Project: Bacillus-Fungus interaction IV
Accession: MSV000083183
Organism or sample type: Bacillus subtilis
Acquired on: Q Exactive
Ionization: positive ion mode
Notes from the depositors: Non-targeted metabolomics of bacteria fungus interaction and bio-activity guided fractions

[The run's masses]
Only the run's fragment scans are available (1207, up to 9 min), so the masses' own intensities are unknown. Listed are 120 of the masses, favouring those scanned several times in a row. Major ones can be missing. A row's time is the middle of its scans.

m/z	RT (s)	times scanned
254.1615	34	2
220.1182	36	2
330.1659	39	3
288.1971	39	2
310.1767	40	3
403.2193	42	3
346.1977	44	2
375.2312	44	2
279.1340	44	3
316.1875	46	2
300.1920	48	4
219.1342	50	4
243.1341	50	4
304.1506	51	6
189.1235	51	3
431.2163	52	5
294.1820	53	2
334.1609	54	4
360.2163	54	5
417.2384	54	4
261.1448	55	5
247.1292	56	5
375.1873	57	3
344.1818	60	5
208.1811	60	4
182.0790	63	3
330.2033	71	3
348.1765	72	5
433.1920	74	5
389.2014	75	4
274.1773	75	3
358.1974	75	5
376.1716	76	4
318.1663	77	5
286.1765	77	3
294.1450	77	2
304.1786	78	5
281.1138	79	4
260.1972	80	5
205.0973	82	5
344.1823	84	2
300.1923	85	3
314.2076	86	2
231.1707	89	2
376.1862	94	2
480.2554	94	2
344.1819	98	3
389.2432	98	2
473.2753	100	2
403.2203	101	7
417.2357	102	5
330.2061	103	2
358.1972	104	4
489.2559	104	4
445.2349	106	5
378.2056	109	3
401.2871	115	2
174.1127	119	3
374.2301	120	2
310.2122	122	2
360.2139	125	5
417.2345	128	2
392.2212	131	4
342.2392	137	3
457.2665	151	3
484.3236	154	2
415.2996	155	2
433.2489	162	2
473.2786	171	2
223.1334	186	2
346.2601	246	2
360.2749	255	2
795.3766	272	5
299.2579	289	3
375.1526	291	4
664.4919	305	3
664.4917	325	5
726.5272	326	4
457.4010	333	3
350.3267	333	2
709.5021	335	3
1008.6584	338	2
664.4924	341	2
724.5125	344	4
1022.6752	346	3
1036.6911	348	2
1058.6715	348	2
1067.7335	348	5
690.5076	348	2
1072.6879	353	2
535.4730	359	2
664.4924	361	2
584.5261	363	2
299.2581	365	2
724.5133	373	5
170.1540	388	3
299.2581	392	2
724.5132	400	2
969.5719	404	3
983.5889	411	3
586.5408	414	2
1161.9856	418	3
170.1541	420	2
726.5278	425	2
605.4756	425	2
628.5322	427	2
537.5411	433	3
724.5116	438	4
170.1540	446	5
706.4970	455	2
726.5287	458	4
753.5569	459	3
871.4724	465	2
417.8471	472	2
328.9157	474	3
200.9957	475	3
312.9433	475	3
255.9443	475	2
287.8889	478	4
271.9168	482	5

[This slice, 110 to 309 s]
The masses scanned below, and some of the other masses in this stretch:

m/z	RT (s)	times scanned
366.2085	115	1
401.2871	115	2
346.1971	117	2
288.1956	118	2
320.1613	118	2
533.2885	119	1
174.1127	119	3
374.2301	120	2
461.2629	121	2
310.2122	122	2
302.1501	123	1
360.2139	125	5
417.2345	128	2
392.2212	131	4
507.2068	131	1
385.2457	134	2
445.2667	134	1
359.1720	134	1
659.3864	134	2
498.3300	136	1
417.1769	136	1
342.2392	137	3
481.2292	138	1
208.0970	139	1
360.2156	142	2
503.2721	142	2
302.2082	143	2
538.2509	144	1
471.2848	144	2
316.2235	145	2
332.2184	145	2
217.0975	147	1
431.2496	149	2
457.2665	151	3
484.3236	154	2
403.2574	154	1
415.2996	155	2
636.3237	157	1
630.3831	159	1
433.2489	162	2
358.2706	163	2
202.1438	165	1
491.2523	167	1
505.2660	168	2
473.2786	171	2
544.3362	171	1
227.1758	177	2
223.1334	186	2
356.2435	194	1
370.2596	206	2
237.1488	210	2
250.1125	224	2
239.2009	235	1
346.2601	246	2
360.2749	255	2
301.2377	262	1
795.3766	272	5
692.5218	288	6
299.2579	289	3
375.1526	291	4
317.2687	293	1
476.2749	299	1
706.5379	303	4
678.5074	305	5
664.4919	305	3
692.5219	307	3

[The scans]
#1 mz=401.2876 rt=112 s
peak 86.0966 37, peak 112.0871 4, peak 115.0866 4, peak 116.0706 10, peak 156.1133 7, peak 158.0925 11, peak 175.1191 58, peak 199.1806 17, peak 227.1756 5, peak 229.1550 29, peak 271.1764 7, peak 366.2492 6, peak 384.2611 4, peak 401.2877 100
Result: Tentatively Ile-Arg-Leu, CCC(C)C(N)C(=O)NC(CCCN=C(N)N)C(=O)NC(CC(C)C)C(=O)O or a related isomer (C18H36N6O4, [M+H]+). Confidence 0.52. Class: Polypeptides.
Peak assignments:
- 401.2877 C18H37N6O4+ (precursor)
- 384.2611 C18H34N5O4+ (NH3 lost)
- 366.2492 C18H32N5O3+ (H2O + NH3 lost)
- 271.1764 C12H23N4O3+ (C6H14N2O lost)
- 229.1550 C11H21N2O3+ (C7H16N4O lost)
- 227.1756 C12H23N2O2+ (C6H14N4O2 lost)
- 199.1806 C11H23N2O+
- 175.1191 C6H15N4O2+
- 158.0925 C6H12N3O2+
- 156.1133 C7H14N3O+
- 116.0706 C5H10NO2+
- 115.0866 C5H11N2O+
- 112.0871 C5H10N3+
- 86.0966 C5H12N+

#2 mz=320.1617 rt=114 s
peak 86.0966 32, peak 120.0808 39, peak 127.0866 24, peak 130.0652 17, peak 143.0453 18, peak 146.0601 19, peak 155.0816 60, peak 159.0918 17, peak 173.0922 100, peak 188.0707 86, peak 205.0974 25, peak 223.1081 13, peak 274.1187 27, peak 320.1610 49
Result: Ion formula probably C16H22N3O4+. Confidence 0.59.
Peak assignments:
- 320.1610 C16H22N3O4+ (precursor)
- 274.1187 C14H16N3O3+ (C2H6O lost)
- 223.1081 C11H15N2O3+ (C5H7NO lost)
- 205.0974 C11H13N2O2+ (C5H9NO2 lost)
- 188.0707 C11H10NO2+ (C5H12N2O2 lost)
- 173.0922 C7H13N2O3+ (C9H9NO lost)
- 159.0918 C10H11N2+ (C6H11NO4 lost)
- 155.0816 C7H11N2O2+ (C9H11NO2 lost)
- 146.0601 C9H8NO+ (C7H14N2O3 lost)
- 143.0453 C5H7N2O3+ (C11H15NO lost)
- 130.0652 C9H8N+ (C7H14N2O4 lost)
- 127.0866 C6H11N2O+ (C10H11NO3 lost)
- 120.0808 C8H10N+
- 86.0966 C5H12N+
Chance of each structure for C16H21N3O4 [M+H]+:
- Pro-Gly-Phe, O=C(CNC(=O)C1CCCN1)NC(Cc1ccccc1)C(=O)O: 0.14
- something else: 0.86

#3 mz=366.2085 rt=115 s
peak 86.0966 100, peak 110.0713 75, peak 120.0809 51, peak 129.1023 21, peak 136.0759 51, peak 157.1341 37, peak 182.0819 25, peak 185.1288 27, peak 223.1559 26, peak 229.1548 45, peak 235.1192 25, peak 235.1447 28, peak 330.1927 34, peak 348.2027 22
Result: Fragments with one fitting formula: 157.1341 C8H17N2O+, 136.0759 C8H10NO+, 129.1023 C6H13N2O+, 120.0809 C8H10N+, 110.0713 C5H8N3+, 86.0966 C5H12N+. Commonly read as 136.0759 (tyrosine immonium), 120.0809 (phenylalanine immonium), 110.0713 (histidine immonium), though other structures fit.

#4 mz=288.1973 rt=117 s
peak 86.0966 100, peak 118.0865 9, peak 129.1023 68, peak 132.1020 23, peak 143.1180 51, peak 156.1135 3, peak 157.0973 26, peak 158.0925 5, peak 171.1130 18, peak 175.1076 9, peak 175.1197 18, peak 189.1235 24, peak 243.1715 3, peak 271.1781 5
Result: Fragments with one fitting formula: 132.1020 C6H14NO2+, 118.0865 C5H12NO2+, 86.0966 C5H12N+. Commonly read as 86.0966 (leucine or isoleucine immonium), though other structures fit.

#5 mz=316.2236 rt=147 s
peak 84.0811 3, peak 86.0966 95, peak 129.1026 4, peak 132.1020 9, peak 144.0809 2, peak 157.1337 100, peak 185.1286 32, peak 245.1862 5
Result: Likely formula C15H29N3O4 ([M+H]+, ion C15H30N3O4+). Confidence 0.99.
Peak assignments:
- 245.1862 C12H25N2O3+ (C3H5NO lost)
- 185.1286 C9H17N2O2+ (C6H13NO2 lost)
- 157.1337 C8H17N2O+ (C7H13NO3 lost)
- 132.1020 C6H14NO2+ (C9H16N2O2 lost)
- 86.0966 C5H12N+
Chance of each structure for C15H29N3O4 [M+H]+:
- Ala-Ile-Ile, CCC(C)C(NC(=O)C(NC(=O)C(C)N)C(C)CC)C(=O)O: 0.08
- Ala-Ile-Leu, CCC(C)C(NC(=O)C(C)N)C(=O)NC(CC(C)C)C(=O)O: 0.06
- Ala-Leu-Ile, CCC(C)C(NC(=O)C(CC(C)C)NC(=O)C(C)N)C(=O)O: 0.05
- Ala-Leu-Leu, CC(C)CC(NC(=O)C(CC(C)C)NC(=O)C(C)N)C(=O)O: 0.03
- something else: 0.78

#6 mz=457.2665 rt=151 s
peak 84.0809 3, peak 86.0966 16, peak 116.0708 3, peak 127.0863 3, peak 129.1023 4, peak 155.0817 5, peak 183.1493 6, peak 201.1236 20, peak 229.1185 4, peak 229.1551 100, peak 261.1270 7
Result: Likely formula C21H36N4O7 ([M+H]+, ion C21H37N4O7+). Confidence 0.96. Class: Polypeptides.
Peak assignments:
- 229.1551 C11H21N2O3+
- 201.1236 C9H17N2O3+
- 183.1493 C10H19N2O+
- 155.0817 C7H11N2O2+
- 86.0966 C5H12N+

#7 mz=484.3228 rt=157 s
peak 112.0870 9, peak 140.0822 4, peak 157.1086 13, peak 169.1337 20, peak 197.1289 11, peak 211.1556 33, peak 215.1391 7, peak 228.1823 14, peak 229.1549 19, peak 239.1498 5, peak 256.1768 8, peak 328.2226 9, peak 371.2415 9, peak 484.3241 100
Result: Likely formula C22H41N7O5 ([M+H]+, ion C22H42N7O5+). Confidence 0.99.
Peak assignments:
- 484.3241 C22H42N7O5+ (precursor)
- 371.2415 C16H31N6O4+ (C6H11NO lost)
- 328.2226 C16H30N3O4+ (C6H12N4O lost)
- 256.1768 C11H22N5O2+
- 239.1498 C11H19N4O2+
- 229.1549 C11H21N2O3+
- 228.1823 C10H22N5O+
- 215.1391 C10H19N2O3+
- 211.1556 C10H19N4O+
- 197.1289 C10H17N2O2+
- 169.1337 C9H17N2O+
- 157.1086 C6H13N4O+
- 140.0822 C6H10N3O+
- 112.0870 C5H10N3+
Chance of each structure for C22H41N7O5 [M+H]+:
- CCC(C)C(NC(=O)C1CCCN1C(=O)C(NC(=O)C(N)CCCNC(=N)N)C(C)C)C(=O)O (in silico): 0.08
- CC(C)CC(NC(=O)C1CCCN1C(=O)C(NC(=O)C(N)CCCNC(=N)N)C(C)C)C(=O)O (in silico): 0.07
- something else: 0.85

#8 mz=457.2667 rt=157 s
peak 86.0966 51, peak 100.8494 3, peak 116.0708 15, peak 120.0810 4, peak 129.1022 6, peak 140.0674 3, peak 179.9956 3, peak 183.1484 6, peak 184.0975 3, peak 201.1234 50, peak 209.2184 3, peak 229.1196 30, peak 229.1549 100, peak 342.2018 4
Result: Likely formula C21H36N4O7 ([M+H]+, ion C21H37N4O7+). Confidence 0.95. Class: Polypeptides.
Peak assignments:
- 229.1549 C11H21N2O3+
- 201.1234 C9H17N2O3+
- 183.1484 C10H19N2O+
- 129.1022 C6H13N2O+
- 116.0708 C5H10NO2+
- 86.0966 C5H12N+

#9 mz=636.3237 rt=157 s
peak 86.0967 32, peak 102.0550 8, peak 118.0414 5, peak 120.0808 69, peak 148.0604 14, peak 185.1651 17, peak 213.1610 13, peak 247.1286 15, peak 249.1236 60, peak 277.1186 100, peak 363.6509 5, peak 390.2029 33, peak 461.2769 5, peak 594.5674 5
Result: Likely formula C30H45N5O10 ([M+H]+, ion C30H46N5O10+). Confidence 1.00.
Peak assignments:
- 461.2769 C24H37N4O5+ (C6H9NO5 lost)
- 390.2029 C20H28N3O5+
- 277.1186 C14H17N2O4+
- 249.1236 C13H17N2O3+
- 247.1286 C10H19N2O5+
- 185.1651 C10H21N2O+
- 148.0604 C5H10NO4+
- 120.0808 C8H10N+
- 102.0550 C4H8NO2+
- 86.0967 C5H12N+

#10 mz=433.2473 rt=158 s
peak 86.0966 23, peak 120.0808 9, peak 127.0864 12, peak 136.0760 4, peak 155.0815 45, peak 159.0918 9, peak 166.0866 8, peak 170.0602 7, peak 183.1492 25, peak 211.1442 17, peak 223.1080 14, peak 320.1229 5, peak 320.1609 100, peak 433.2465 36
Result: Likely formula C22H32N4O5 ([M+H]+, ion C22H33N4O5+). Confidence 0.97. Class: Polypeptides.
Peak assignments:
- 433.2465 C22H33N4O5+ (precursor)
- 320.1609 C16H22N3O4+ (C6H11NO lost)
- 223.1080 C11H15N2O3+
- 211.1442 C11H19N2O2+
- 183.1492 C10H19N2O+
- 170.0602 C11H8NO+
- 166.0866 C9H12NO2+
- 159.0918 C10H11N2+
- 155.0815 C7H11N2O2+
- 136.0760 C8H10NO+
- 127.0864 C6H11N2O+
- 120.0808 C8H10N+
- 86.0966 C5H12N+

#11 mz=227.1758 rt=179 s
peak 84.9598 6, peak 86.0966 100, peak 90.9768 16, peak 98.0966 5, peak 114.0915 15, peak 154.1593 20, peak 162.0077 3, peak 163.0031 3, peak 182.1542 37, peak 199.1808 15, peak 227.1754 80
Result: Likely formula C12H22N2O2 ([M+H]+, ion C12H23N2O2+). Confidence 0.96. Class: Carboxylic acids and derivatives.
Peak assignments:
- 227.1754 C12H23N2O2+ (precursor)
- 199.1808 C11H23N2O+ (CO lost)
- 182.1542 C11H20NO+ (CH3NO lost)
- 154.1593 C10H20N+ (C2H3NO2 lost)
- 114.0915 C6H12NO+ (C6H11NO lost)
- 98.0966 C6H12N+ (C6H11NO2 lost)
- 86.0966 C5H12N+ (C7H11NO2 lost)
Chance of each structure for C12H22N2O2 [M+H]+:
- Cyclo(L-leucyl-leucyl), CC(C)CC1NC(=O)C(CC(C)C)NC1=O: 0.51
- Cyclo-(Leu-Ile), CCC(C)C1N=C(O)C(CC(C)C)N=C1O: 0.04
- something else: 0.45

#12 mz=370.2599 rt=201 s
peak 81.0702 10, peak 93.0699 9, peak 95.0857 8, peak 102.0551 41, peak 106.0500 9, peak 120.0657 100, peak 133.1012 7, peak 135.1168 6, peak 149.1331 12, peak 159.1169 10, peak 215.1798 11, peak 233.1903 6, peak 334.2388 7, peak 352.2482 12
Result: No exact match. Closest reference: FA 16:1 amide of threonine ([M+H]+ 356.2795), shifted by +13.9793 (+O -H2). Likely C20H35NO5, observed as [M+H]+. Suggests CH2 oxidized to a carbonyl. The formula is firmer than the structure.
Peak assignments:
- 352.2482 C20H34NO4+ (H2O lost)
- 233.1903 C16H25O+ (C4H11NO4 lost)
- 149.1331 C11H17+
- 135.1168 C10H15+
- 120.0657 C4H10NO3+
- 102.0551 C4H8NO2+
- 95.0857 C7H11+
- 93.0699 C7H9+
- 81.0702 C6H9+

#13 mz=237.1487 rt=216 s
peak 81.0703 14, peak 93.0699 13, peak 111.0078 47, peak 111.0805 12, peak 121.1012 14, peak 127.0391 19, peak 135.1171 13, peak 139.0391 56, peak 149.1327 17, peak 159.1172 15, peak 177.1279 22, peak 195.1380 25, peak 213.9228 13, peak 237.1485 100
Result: Ion formula C14H21O3+; adduct and structure open. Confidence 1.00.
Peak assignments:
- 237.1485 C14H21O3+ (precursor)
- 195.1380 C12H19O2+ (C2H2O lost)
- 177.1279 C12H17O+ (C2H4O2 lost)
- 159.1172 C12H15+ (C2H6O3 lost)
- 149.1327 C11H17+ (C3H4O3 lost)
- 139.0391 C7H7O3+ (C7H14 lost)
- 135.1171 C10H15+ (C4H6O3 lost)
- 127.0391 C6H7O3+ (C8H14 lost)
- 121.1012 C9H13+ (C5H8O3 lost)
- 111.0805 C7H11O+ (C7H10O2 lost)
- 111.0078 C5H3O3+ (C9H18 lost)
- 93.0699 C7H9+ (C7H12O3 lost)
- 81.0703 C6H9+ (C8H12O3 lost)
Chance of each structure for C14H20O3 [M+H]+:
- 4-hydroxy-6-(non-8-en-1-yl)-pyran-2-one, C=CCCCCCCCc1cc(O)cc(=O)o1: 0.18
- something else: 0.82

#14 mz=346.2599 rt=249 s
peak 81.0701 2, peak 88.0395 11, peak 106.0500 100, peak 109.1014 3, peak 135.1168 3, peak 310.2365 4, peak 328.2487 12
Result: Likely formula C18H35NO5 ([M+H]+, ion C18H36NO5+). Confidence 1.00. Class: Carboxylic acids and derivatives.
Peak assignments:
- 328.2487 C18H34NO4+ (H2O lost)
- 106.0500 C3H8NO3+
- 88.0395 C3H6NO2+

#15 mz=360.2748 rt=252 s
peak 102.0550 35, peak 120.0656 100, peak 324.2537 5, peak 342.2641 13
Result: Likely formula C19H37NO5 ([M+H]+, ion C19H38NO5+). Confidence 0.99. Class: Carboxylic acids and derivatives.
Peak assignments:
- 342.2641 C19H36NO4+ (H2O lost)
- 324.2537 C19H34NO3+ (2 H2O lost)
- 120.0656 C4H10NO3+
- 102.0550 C4H8NO2+
Chance of each structure for C19H37NO5 [M+H]+:
- CC(O)C(NC(=O)CCCCCCCCCCCCCCO)C(=O)O (in silico): 0.09
- CCCCCCCCCCCCC(O)CC(=O)NC(C(=O)O)C(C)O (in silico): 0.05
- 4-hydroxy-2-(3-hydroxypentadecanoylamino)butanoic acid, CCCCCCCCCCCCC(O)CC(=O)NC(CCO)C(=O)O (in silico): 0.03
- something else: 0.83

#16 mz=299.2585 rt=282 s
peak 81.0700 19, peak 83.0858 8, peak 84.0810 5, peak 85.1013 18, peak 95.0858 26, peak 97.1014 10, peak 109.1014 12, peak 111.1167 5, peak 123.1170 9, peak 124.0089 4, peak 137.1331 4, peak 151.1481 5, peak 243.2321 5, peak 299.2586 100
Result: Formula only (level 4): ion C18H35O3+; adduct uncertain.
Peak assignments:
- 299.2586 C18H35O3+ (precursor)
- 243.2321 C15H31O2+ (C3H4O lost)
- 151.1481 C11H19+ (C7H16O3 lost)
- 137.1331 C10H17+ (C8H18O3 lost)
- 123.1170 C9H15+ (C9H20O3 lost)
- 111.1167 C8H15+ (C10H20O3 lost)
- 109.1014 C8H13+ (C10H22O3 lost)
- 97.1014 C7H13+
- 95.0858 C7H11+
- 85.1013 C6H13+
- 83.0858 C6H11+
- 81.0700 C6H9+

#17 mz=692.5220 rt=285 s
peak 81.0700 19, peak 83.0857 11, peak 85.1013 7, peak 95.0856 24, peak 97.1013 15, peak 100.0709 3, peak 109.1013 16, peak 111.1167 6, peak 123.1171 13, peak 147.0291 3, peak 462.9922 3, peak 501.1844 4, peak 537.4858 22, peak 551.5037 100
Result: Level 3: PE 32:0 | C37H74NO8P | [M+H]+.
Peak assignments:
- 551.5037 C35H67O4+ (C2H8NO4P lost)
- 123.1171 C9H15+
- 111.1167 C8H15+
- 109.1013 C8H13+
- 97.1013 C7H13+
- 95.0856 C7H11+
- 85.1013 C6H13+
- 83.0857 C6H11+
- 81.0700 C6H9+

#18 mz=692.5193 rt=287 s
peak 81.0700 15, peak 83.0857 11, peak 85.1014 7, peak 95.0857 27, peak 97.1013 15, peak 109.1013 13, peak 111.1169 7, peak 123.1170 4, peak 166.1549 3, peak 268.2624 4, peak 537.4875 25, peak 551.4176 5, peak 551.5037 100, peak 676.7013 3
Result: Ion formula C37H75NO8P+; adduct and structure open. Confidence 1.00. Class: Glycerophospholipids.
Peak assignments:
- 551.5037 C35H67O4+ (C2H8NO4P lost)
- 537.4875 C34H65O4+ (C3H10NO4P lost)
- 123.1170 C9H15+
- 111.1169 C8H15+
- 109.1013 C8H13+
- 97.1013 C7H13+
- 95.0857 C7H11+
- 85.1014 C6H13+
- 83.0857 C6H11+
- 81.0700 C6H9+

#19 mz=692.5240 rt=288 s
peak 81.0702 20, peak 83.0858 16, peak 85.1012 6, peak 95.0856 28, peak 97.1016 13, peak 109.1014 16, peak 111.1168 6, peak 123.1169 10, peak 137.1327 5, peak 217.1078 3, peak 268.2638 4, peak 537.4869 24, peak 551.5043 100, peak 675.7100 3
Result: PE 32:0, C37H74NO8P, [M+H]+; phosphatidylethanolamine by its class-specific fragments.
Peak assignments:
- 551.5043 C35H67O4+ (C2H8NO4P lost)
- 537.4869 C34H65O4+ (C3H10NO4P lost)
- 268.2638 C17H34NO+
- 137.1327 C10H17+
- 123.1169 C9H15+
- 111.1168 C8H15+
- 109.1014 C8H13+
- 97.1016 C7H13+
- 95.0856 C7H11+
- 85.1012 C6H13+
- 83.0858 C6H11+
- 81.0702 C6H9+

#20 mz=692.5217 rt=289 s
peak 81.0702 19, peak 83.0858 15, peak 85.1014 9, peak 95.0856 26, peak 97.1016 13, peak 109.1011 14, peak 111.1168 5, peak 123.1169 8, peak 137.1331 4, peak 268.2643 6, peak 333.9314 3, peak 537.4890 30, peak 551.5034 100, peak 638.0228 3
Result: PE 32:0, C37H74NO8P, [M+H]+; phosphatidylethanolamine by its class-specific fragments.
Peak assignments:
- 551.5034 C35H67O4+ (C2H8NO4P lost)
- 537.4890 C34H65O4+ (C3H10NO4P lost)
- 268.2643 C17H34NO+
- 137.1331 C10H17+
- 123.1169 C9H15+
- 111.1168 C8H15+
- 109.1011 C8H13+
- 97.1016 C7H13+
- 95.0856 C7H11+
- 85.1014 C6H13+
- 83.0858 C6H11+
- 81.0702 C6H9+

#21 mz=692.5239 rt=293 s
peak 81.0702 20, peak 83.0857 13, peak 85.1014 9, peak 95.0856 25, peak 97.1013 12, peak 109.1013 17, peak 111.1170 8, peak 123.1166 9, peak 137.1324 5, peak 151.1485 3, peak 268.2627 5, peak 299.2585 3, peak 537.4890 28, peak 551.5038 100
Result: [M+H]+ of PE 32:0, C37H74NO8P (rule-based lipid annotation).
Peak assignments:
- 551.5038 C35H67O4+ (C2H8NO4P lost)
- 537.4890 C34H65O4+ (C3H10NO4P lost)
- 137.1324 C10H17+
- 123.1166 C9H15+
- 111.1170 C8H15+
- 109.1013 C8H13+
- 97.1013 C7H13+
- 95.0856 C7H11+
- 85.1014 C6H13+
- 83.0857 C6H11+
- 81.0702 C6H9+

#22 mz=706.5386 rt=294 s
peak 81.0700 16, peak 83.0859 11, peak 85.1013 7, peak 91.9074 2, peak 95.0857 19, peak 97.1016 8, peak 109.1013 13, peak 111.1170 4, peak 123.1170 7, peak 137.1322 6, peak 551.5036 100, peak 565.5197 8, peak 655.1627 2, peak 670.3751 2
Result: Ion formula C38H77NO8P+; adduct and structure open. Confidence 1.00. Class: Glycerophospholipids.
Peak assignments:
- 565.5197 C36H69O4+ (C2H8NO4P lost)
- 551.5036 C35H67O4+ (C3H10NO4P lost)
- 137.1322 C10H17+
- 123.1170 C9H15+
- 111.1170 C8H15+
- 109.1013 C8H13+
- 97.1016 C7H13+
- 95.0857 C7H11+
- 85.1013 C6H13+
- 83.0859 C6H11+
- 81.0700 C6H9+

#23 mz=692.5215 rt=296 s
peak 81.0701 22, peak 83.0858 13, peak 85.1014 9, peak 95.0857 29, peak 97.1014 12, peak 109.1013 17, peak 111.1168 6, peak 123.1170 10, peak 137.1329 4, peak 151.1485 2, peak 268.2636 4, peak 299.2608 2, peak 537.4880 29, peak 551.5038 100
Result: PE 32:0, C37H74NO8P, [M+H]+; phosphatidylethanolamine by its class-specific fragments. Only the total of carbons and double bonds is known.
Peak assignments:
- 551.5038 C35H67O4+ (C2H8NO4P lost)
- 537.4880 C34H65O4+ (C3H10NO4P lost)
- 268.2636 C17H34NO+
- 137.1329 C10H17+
- 123.1170 C9H15+
- 111.1168 C8H15+
- 109.1013 C8H13+
- 97.1014 C7H13+
- 95.0857 C7H11+
- 85.1014 C6H13+
- 83.0858 C6H11+
- 81.0701 C6H9+

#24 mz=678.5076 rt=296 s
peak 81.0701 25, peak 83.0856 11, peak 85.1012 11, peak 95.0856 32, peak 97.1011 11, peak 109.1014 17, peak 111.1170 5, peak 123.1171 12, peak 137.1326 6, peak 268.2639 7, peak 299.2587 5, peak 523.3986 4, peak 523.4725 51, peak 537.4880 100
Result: Fragments are those of a phosphatidylethanolamine. Mass fits PE 31:0, C36H72NO8P, as [M+H]+.
Peak assignments:
- 537.4880 C34H65O4+ (C2H8NO4P lost)
- 523.4725 C33H63O4+ (C3H10NO4P lost)
- 299.2587 C18H35O3+
- 268.2639 C17H34NO+
- 137.1326 C10H17+
- 123.1171 C9H15+
- 111.1170 C8H15+
- 109.1014 C8H13+
- 97.1011 C7H13+
- 95.0856 C7H11+
- 85.1012 C6H13+
- 83.0856 C6H11+
- 81.0701 C6H9+

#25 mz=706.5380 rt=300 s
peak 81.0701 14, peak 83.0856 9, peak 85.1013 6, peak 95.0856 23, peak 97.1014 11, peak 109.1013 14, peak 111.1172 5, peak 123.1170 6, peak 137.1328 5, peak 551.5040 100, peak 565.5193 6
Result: Ion formula C38H77NO8P+; adduct and structure open. Confidence 1.00. Class: Glycerophospholipids.
Peak assignments:
- 565.5193 C36H69O4+ (C2H8NO4P lost)
- 551.5040 C35H67O4+ (C3H10NO4P lost)
- 137.1328 C10H17+
- 123.1170 C9H15+
- 111.1172 C8H15+
- 109.1013 C8H13+
- 97.1014 C7H13+
- 95.0856 C7H11+
- 85.1013 C6H13+
- 83.0856 C6H11+
- 81.0701 C6H9+

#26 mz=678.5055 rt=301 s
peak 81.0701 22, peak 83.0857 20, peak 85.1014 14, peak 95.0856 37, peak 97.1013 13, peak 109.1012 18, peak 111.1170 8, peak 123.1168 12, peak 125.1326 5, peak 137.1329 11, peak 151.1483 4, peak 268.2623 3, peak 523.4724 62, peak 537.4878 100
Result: phosphatidylethanolamine; PE 31:0; C36H72NO8P; [M+H]+.
Peak assignments:
- 537.4878 C34H65O4+ (C2H8NO4P lost)
- 523.4724 C33H63O4+ (C3H10NO4P lost)
- 137.1329 C10H17+
- 125.1326 C9H17+
- 123.1168 C9H15+
- 111.1170 C8H15+
- 109.1012 C8H13+
- 97.1013 C7H13+
- 95.0856 C7H11+
- 85.1014 C6H13+
- 83.0857 C6H11+
- 81.0701 C6H9+

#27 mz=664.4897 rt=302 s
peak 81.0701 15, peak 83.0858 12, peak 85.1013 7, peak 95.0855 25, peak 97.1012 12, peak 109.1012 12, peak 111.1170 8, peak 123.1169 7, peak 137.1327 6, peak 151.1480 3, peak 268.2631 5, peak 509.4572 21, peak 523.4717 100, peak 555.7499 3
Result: [M+H]+ of PE 30:0, C35H70NO8P (rule-based lipid annotation).
Peak assignments:
- 523.4717 C33H63O4+ (C2H8NO4P lost)
- 509.4572 C32H61O4+ (C3H10NO4P lost)
- 268.2631 C17H34NO+
- 137.1327 C10H17+
- 123.1169 C9H15+
- 111.1170 C8H15+
- 109.1012 C8H13+
- 97.1012 C7H13+
- 95.0855 C7H11+
- 85.1013 C6H13+
- 83.0858 C6H11+
- 81.0701 C6H9+

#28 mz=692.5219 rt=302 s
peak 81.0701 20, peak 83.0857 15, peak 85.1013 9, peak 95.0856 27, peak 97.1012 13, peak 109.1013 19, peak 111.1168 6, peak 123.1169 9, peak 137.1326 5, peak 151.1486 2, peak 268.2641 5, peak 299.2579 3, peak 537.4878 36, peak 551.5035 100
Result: phosphatidylethanolamine; PE 32:0; C37H74NO8P; [M+H]+.
Peak assignments:
- 551.5035 C35H67O4+ (C2H8NO4P lost)
- 537.4878 C34H65O4+ (C3H10NO4P lost)
- 268.2641 C17H34NO+
- 137.1326 C10H17+
- 123.1169 C9H15+
- 111.1168 C8H15+
- 109.1013 C8H13+
- 97.1012 C7H13+
- 95.0856 C7H11+
- 85.1013 C6H13+
- 83.0857 C6H11+
- 81.0701 C6H9+

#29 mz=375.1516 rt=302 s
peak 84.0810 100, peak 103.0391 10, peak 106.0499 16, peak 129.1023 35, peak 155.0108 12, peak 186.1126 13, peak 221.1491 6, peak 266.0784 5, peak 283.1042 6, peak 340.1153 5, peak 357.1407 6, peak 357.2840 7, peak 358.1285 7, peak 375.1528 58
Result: Formula only (level 4): C14H22N4O8, [M+H]+.
Peak assignments:
- 375.1528 C14H23N4O8+ (precursor)
- 357.1407 C14H21N4O7+ (H2O lost)
- 340.1153 C14H18N3O7+ (H2O + NH3 lost)
- 283.1042 C11H15N4O5+ (C3H8O3 lost)
- 186.1126 C9H16NO3+ (C5H7N3O5 lost)
- 129.1023 C6H13N2O+
- 106.0499 C3H8NO3+
- 103.0391 C4H7O3+
- 84.0810 C5H10N+

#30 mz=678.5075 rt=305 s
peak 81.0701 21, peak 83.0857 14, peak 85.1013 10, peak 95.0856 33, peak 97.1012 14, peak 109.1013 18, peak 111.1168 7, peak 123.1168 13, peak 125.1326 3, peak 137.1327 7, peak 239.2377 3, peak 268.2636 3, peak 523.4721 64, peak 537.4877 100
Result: Fragments are those of a phosphatidylethanolamine. Mass fits PE 31:0, C36H72NO8P, as [M+H]+.
Peak assignments:
- 537.4877 C34H65O4+ (C2H8NO4P lost)
- 523.4721 C33H63O4+ (C3H10NO4P lost)
- 137.1327 C10H17+
- 123.1168 C9H15+
- 111.1168 C8H15+
- 109.1013 C8H13+
- 97.1012 C7H13+
- 95.0856 C7H11+
- 85.1013 C6H13+
- 83.0857 C6H11+
- 81.0701 C6H9+

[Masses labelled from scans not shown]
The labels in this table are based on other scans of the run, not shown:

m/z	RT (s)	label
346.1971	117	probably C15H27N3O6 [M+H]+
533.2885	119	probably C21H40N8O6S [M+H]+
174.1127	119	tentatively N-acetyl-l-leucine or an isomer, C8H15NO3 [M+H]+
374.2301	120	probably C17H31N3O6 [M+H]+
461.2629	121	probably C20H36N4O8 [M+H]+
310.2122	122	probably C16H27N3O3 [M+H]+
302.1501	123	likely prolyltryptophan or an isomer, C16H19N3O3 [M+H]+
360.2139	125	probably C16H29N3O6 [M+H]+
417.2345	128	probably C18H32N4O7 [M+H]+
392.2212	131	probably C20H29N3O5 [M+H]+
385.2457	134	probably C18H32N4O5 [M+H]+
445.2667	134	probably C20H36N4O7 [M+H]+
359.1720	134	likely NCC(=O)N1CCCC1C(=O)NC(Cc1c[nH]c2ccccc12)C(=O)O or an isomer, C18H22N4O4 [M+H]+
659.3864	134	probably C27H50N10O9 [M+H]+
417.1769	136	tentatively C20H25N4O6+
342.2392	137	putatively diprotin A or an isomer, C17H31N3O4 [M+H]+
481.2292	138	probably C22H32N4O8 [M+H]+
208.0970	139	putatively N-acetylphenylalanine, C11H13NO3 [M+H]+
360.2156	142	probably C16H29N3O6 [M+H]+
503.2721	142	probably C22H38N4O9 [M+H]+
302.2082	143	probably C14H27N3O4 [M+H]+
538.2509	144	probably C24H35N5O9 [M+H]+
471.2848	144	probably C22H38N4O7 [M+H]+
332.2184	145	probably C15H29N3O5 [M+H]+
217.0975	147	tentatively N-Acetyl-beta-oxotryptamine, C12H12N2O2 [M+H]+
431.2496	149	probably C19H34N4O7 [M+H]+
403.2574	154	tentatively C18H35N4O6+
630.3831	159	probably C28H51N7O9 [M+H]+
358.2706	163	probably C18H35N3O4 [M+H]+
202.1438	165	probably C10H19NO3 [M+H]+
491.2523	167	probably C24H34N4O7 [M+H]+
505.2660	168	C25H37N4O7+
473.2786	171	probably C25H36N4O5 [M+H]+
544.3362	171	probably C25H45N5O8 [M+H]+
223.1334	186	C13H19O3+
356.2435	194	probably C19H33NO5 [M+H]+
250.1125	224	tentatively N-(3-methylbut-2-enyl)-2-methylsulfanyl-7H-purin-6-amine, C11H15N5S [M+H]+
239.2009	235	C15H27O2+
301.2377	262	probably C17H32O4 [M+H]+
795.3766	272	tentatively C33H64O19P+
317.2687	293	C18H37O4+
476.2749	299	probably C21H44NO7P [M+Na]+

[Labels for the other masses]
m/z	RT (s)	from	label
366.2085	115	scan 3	unknown
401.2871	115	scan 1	tentatively Ile-Arg-Leu or an isomer, C18H36N6O4 [M+H]+
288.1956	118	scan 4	unknown
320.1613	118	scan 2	tentatively C16H22N3O4+
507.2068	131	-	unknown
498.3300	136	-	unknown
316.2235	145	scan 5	probably C15H29N3O4 [M+H]+
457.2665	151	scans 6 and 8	probably C21H36N4O7 [M+H]+
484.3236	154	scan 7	probably C22H41N7O5 [M+H]+
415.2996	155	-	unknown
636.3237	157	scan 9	probably C30H45N5O10 [M+H]+
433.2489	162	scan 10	probably C22H32N4O5 [M+H]+
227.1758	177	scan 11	probably C12H22N2O2 [M+H]+
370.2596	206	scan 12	probably C20H35NO5 [M+H]+
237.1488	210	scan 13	C14H21O3+
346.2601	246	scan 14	probably C18H35NO5 [M+H]+
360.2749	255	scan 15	probably C19H37NO5 [M+H]+
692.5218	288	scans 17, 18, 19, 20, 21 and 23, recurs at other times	PE 32:0, C37H74NO8P [M+H]+ (perhaps background, or a peak's tail)
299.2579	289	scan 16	C18H35O3+
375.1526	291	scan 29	probably C14H22N4O8 [M+H]+
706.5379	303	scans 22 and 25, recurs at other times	C38H77NO8P+ (perhaps background, or a peak's tail)
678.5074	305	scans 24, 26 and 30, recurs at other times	PE 31:0, C36H72NO8P [M+H]+ (perhaps background, or a peak's tail)
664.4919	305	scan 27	PE 30:0, C35H70NO8P [M+H]+
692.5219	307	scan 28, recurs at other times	PE 32:0, C37H74NO8P [M+H]+ (perhaps background, or a peak's tail)